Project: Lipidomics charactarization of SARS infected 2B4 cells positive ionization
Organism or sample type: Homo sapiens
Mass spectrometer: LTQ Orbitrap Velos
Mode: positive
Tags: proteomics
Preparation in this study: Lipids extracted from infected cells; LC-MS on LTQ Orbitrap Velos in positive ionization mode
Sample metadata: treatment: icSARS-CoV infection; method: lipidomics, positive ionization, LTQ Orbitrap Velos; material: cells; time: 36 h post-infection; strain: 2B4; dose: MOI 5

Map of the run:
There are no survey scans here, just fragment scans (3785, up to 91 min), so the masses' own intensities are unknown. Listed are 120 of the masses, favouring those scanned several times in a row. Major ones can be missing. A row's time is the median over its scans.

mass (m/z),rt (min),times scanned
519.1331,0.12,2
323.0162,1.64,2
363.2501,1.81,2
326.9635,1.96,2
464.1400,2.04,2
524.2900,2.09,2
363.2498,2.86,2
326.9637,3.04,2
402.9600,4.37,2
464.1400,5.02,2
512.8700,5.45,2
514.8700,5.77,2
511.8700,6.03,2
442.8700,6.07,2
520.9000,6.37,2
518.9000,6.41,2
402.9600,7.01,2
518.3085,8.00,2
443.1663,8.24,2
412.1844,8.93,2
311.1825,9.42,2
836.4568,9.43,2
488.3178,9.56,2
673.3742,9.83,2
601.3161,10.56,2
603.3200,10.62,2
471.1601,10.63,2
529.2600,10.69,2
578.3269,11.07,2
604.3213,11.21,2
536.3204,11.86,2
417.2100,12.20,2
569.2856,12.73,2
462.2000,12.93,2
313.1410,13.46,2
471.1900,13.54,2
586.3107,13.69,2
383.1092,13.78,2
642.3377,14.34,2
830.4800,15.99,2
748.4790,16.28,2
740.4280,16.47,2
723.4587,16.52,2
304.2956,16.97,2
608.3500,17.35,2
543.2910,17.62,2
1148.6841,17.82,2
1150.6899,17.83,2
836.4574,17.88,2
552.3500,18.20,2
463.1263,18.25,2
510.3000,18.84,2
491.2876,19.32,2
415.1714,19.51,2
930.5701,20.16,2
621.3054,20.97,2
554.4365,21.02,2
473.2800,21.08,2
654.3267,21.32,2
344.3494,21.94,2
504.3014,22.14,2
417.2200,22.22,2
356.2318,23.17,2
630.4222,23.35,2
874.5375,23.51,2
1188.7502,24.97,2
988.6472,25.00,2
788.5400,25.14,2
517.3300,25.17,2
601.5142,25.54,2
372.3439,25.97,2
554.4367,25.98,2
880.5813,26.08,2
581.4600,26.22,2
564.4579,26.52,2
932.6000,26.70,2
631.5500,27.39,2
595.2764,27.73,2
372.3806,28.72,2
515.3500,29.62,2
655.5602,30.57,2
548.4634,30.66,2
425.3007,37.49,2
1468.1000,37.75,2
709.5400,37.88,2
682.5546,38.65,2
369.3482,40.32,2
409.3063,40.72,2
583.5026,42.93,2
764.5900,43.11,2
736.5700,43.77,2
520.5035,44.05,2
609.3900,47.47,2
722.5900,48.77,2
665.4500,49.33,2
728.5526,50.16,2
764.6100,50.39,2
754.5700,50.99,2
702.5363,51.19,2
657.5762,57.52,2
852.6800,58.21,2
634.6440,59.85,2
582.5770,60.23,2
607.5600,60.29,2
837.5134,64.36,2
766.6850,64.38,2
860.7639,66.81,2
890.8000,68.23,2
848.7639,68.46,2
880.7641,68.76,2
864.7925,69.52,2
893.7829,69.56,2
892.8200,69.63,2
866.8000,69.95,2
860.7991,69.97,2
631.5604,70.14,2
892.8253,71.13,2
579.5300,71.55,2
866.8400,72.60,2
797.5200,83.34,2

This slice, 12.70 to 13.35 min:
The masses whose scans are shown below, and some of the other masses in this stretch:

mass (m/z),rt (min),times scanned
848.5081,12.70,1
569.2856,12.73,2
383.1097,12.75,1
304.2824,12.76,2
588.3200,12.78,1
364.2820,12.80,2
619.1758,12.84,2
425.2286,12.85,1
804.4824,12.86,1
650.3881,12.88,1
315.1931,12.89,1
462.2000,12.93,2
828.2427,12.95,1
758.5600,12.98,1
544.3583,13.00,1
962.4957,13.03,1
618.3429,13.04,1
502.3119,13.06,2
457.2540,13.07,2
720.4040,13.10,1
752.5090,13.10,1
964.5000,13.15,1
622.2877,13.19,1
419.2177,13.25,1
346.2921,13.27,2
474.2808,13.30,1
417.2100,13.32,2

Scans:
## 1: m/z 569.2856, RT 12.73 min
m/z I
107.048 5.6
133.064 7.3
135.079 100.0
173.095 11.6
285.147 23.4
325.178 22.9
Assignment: Tentatively CC(C)(c1ccc(O)cc1)c1ccc(OCC(O)COc2ccc(C(C)(C)c3ccc(OCC4CO4)cc3)cc2)cc1 or a related isomer (C36H40O6, [M+H]+).
Peak assignments: 107.048 = C7H7O+; 133.064 = C9H9O+; 135.079 = C9H11O+; 173.095 = C12H13O+; 285.147 = C18H21O3+; 325.178 = C21H25O3+

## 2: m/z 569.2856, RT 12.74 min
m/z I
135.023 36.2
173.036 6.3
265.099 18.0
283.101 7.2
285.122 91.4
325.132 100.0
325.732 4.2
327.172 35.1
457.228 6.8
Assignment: Tentative composition C36H41O6+. This scan alone may not settle the call. Much of the strong signal is not assigned to this ion.

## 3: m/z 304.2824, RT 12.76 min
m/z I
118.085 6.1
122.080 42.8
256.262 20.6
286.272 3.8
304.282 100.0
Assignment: Tentatively N,N-bis(2-hydroxyethyl)tridecan-1-amine oxide, CCCCCCCCCCCCC[N+]([O-])(CCO)CCO or a related isomer (C17H37NO3, [M+H]+). Likely class: Organonitrogen compounds.
Peak assignments: 118.085 = C5H12NO2+; 122.080 = C4H12NO3+; 256.262 = C16H34NO+; 286.272 = C17H36NO2+; 304.282 = C17H38NO3+ (precursor)
Candidates for C17H37NO3 [M+H]+, with the chance of each: N,N-bis(2-hydroxyethyl)tridecan-1-amine oxide, CCCCCCCCCCCCC[N+]([O-])(CCO)CCO: 0.38; not listed: 0.62

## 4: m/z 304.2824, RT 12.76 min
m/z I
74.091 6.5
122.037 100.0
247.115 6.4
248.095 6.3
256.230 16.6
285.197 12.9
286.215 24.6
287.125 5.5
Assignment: Ion formula C17H38NO3+; adduct and structure open. This scan alone may not settle the call.

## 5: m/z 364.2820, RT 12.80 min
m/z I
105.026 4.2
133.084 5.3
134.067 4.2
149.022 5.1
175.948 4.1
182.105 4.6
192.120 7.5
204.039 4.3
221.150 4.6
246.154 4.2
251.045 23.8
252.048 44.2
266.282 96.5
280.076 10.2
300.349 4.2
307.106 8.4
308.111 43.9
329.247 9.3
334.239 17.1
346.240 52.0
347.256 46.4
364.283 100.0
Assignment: Tentative composition C22H38NO3+.

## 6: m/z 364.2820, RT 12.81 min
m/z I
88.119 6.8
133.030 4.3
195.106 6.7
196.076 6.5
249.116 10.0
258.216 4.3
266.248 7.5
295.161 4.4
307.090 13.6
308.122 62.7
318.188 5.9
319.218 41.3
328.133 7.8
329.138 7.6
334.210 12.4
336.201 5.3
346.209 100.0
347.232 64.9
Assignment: Tentative composition C22H38NO3+. This scan alone may not settle the call. Much of the strong signal is not assigned to this ion.

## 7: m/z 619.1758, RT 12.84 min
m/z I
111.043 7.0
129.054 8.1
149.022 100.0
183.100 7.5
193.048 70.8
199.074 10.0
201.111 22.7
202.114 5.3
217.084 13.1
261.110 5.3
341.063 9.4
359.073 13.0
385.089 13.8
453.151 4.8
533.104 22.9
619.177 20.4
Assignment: Tentative composition C33H31O12+. Another ion of the same compound would help confirm this.
Peak assignments: 111.043 = C6H7O2+; 129.054 = C6H9O3+; 149.022 = C8H5O3+; 183.100 = C10H15O3+; 193.048 = C10H9O4+; 199.074 = C13H11O2+; 201.111 = C10H17O4+; 217.084 = C13H13O3+; 261.110 = C15H17O4+; 341.063 = C18H13O7+; 359.073 = C18H15O8+; 385.089 = C20H17O8+; 453.151 = C25H25O8+; 533.104 = C28H21O11+; 619.177 = C33H31O12+ (precursor)

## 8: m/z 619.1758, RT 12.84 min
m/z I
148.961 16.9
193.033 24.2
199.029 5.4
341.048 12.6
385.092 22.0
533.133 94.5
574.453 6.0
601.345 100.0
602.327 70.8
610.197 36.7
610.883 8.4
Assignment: Tentative composition C33H31O12+. Another ion of the same compound would help confirm this. Much of the strong signal is not assigned to this ion.

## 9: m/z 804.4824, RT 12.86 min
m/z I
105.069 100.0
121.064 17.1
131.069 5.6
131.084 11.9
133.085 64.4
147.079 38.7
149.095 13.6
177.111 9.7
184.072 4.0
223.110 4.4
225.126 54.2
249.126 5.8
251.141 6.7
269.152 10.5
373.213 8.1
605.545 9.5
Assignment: By mass alone: 149.095 C10H13O+, 133.085 C6H13O3+, 131.084 C10H11+, 131.069 C6H11O3+, 121.064 C8H9O+, 105.069 C8H9+.

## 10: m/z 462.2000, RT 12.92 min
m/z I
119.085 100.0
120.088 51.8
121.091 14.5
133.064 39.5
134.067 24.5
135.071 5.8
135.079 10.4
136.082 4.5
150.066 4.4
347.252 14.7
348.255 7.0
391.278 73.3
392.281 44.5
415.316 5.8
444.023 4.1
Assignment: Tentative composition C26H28N3O5+. This scan alone may not settle the call.
Peak assignments: 119.085 = C9H11+; 133.064 = C9H9O+; 135.079 = C9H11O+

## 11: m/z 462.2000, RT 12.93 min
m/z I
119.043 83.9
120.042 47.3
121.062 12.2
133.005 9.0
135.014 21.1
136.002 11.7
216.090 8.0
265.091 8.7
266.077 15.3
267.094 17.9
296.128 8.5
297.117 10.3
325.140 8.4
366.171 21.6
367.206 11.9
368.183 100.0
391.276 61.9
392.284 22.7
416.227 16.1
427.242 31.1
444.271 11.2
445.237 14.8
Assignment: Tentative composition C26H28N3O5+. This scan alone may not settle the call.

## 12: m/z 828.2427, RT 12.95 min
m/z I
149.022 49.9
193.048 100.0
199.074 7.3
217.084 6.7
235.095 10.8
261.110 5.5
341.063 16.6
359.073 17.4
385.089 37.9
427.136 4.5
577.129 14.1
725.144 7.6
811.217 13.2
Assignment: C43H42NO16+; most likely C43H38O16 as [M+NH4]+. No structure assigned.
Peak assignments: 149.022 = C8H5O3+; 193.048 = C10H9O4+; 199.074 = C13H11O2+; 217.084 = C13H13O3+; 235.095 = C13H15O4+; 261.110 = C15H17O4+; 341.063 = C18H13O7+; 359.073 = C18H15O8+; 385.089 = C20H17O8+; 427.136 = C23H23O8+; 577.129 = C30H25O12+; 725.144 = C38H29O15+; 811.217 = C43H39O16+

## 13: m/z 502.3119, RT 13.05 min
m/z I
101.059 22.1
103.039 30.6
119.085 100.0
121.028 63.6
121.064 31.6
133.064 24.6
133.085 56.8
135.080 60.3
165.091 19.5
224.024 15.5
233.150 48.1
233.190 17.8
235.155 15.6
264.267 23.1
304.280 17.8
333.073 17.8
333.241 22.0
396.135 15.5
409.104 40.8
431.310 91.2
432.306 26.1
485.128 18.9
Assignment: Tentative composition C29H44NO6+.
Peak assignments: 101.059 = C5H9O2+; 103.039 = C4H7O3+; 119.085 = C9H11+; 121.028 = C7H5O2+; 121.064 = C8H9O+; 133.064 = C9H9O+; 135.080 = C9H11O+; 165.091 = C10H13O2+; 264.267 = C18H34N+; 333.241 = C24H31N+•; 432.306 = C26H42NO4+

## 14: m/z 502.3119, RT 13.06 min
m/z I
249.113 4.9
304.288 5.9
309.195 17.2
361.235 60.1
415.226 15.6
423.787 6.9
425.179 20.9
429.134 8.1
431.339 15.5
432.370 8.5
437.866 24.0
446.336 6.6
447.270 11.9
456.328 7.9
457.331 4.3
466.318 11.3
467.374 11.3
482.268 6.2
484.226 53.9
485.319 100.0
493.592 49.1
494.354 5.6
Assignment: Tentative composition C29H44NO6+. This scan alone may not settle the call. Much of the strong signal is not assigned to this ion.

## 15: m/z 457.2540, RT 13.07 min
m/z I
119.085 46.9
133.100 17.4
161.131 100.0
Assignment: Tentative composition C27H37O6+. This scan alone may not settle the call.
Peak assignments: 119.085 = C9H11+; 133.100 = C10H13+; 161.131 = C12H17+

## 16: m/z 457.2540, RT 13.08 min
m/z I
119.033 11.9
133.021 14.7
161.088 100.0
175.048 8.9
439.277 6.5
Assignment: Tentative composition C27H37O6+. This scan alone may not settle the call. Much of the strong signal is not assigned to this ion.

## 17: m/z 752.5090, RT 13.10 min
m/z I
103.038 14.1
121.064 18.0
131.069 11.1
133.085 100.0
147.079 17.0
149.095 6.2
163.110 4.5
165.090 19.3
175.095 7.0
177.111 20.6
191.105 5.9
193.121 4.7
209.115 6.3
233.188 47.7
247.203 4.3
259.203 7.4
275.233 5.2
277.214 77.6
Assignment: Tentatively CC(C)(C)CC(C)(C)c1ccc(OCCOCCOCCOCCOCCOCCOCCOCCOCCOCCOCCOCCO)cc1 or a related isomer (C38H70O13, [M+NH4]+).
Peak assignments: 103.038 = C4H7O3+; 121.064 = C8H9O+; 131.069 = C6H11O3+; 133.085 = C6H13O3+; 147.079 = C10H11O+; 149.095 = C10H13O+; 163.110 = C11H15O+; 165.090 = C10H13O2+; 175.095 = C8H15O4+; 177.111 = C8H17O4+; 191.105 = C12H15O2+; 193.121 = C12H17O2+; 209.115 = C12H17O3+; 233.188 = C16H25O+; 247.203 = C17H27O+; 259.203 = C18H27O+; 277.214 = C18H29O2+
Candidates for C38H70O13 [M+NH4]+, with the chance of each: CC(C)(C)CC(C)(C)c1ccc(OCCOCCOCCOCCOCCOCCOCCOCCOCCOCCOCCOCCO)cc1: 0.42; CCCCCCCCc1ccc(OCCOCCOCCOCCOCCOCCOCCOCCOCCOCCOCCOCCO)cc1: 0.17; not listed: 0.41

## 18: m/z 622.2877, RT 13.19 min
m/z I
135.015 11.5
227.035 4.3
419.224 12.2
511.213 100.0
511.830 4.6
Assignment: Ion formula C36H45ClNO6+; adduct and structure open. This scan alone may not settle the call.

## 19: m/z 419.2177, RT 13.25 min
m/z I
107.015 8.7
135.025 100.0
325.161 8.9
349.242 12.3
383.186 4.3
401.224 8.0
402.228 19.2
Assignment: Formula candidates: C19H35N2O6S+, score 0.25.

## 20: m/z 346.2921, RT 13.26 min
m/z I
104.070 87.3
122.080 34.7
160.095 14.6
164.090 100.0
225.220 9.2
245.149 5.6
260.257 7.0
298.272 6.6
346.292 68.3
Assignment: Ion formula C19H40NO4+; adduct and structure open.
Peak assignments: 104.070 = C4H10NO2+; 122.080 = C4H12NO3+; 160.095 = C7H14NO3+; 164.090 = C6H14NO4+; 225.220 = C15H29O+; 260.257 = C15H34NO2+; 298.272 = C18H36NO2+; 346.292 = C19H40NO4+ (precursor)

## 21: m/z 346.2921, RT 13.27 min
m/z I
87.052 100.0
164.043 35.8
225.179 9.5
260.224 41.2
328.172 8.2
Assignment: Ion formula C19H40NO4+; adduct and structure open. This scan alone may not settle the call.

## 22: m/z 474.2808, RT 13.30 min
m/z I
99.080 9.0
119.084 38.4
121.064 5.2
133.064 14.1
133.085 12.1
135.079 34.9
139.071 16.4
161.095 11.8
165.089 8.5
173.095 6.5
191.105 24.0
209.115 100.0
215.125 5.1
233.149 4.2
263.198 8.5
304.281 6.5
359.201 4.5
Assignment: C27H40NO6+; most likely C27H36O6 as [M+NH4]+. No structure assigned.
Peak assignments: 99.080 = C6H11O+; 119.084 = C9H11+; 121.064 = C8H9O+; 133.064 = C9H9O+; 135.079 = C9H11O+; 161.095 = C11H13O+; 165.089 = C10H13O2+; 173.095 = C12H13O+; 191.105 = C12H15O2+; 209.115 = C12H17O3+; 263.198 = C17H27O2+

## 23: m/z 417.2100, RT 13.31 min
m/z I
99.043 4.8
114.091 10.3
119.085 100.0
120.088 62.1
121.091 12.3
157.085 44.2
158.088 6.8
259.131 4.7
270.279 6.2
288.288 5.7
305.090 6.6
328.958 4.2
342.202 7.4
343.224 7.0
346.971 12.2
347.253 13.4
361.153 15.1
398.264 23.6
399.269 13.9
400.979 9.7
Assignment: By mass alone: 157.085 C8H13O3+, 119.085 C9H11+, 114.091 C6H12NO+. Formula candidates: C21H29N4O5+, score 0.09.

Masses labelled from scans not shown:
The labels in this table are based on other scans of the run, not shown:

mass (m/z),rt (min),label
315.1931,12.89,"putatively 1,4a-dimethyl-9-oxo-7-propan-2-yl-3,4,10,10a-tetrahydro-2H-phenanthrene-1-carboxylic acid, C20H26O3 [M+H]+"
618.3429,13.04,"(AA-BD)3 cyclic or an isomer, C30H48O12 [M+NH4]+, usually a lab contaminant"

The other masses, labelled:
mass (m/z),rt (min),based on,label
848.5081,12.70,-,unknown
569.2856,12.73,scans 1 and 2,"tentatively CC(C)(c1ccc(O)cc1)c1ccc(OCC(O)COc2ccc(C(C)(C)c3ccc(OCC4CO4)cc3)cc2)cc1 or an isomer, C36H40O6 [M+H]+, usually a lab contaminant"
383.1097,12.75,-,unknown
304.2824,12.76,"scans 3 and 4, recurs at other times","tentatively N,N-bis(2-hydroxyethyl)tridecan-1-amine oxide or an isomer, C17H37NO3 [M+H]+, usually a lab contaminant (perhaps background, or a peak's tail)"
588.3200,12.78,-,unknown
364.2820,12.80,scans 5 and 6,tentatively C22H38NO3+
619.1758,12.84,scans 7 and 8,tentatively C33H31O12+
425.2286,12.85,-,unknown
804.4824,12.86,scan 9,unknown
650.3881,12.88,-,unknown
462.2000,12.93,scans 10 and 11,tentatively C26H28N3O5+
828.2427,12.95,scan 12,probably C43H38O16 [M+NH4]+
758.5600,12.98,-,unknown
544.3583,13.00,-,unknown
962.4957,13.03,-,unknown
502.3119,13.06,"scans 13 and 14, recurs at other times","tentatively C29H44NO6+ (perhaps background, or a peak's tail)"
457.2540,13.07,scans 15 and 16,tentatively C27H37O6+
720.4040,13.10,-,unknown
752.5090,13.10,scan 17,"tentatively CC(C)(C)CC(C)(C)c1ccc(OCCOCCOCCOCCOCCOCCOCCOCCOCCOCCOCCOCCO)cc1 or an isomer, C38H70O13 [M+NH4]+, usually a lab contaminant"
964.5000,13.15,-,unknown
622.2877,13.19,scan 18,probably C36H45ClNO6+
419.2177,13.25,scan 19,unknown
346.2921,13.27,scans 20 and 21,C19H40NO4+
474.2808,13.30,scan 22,probably C27H36O6 [M+NH4]+
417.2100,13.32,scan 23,unknown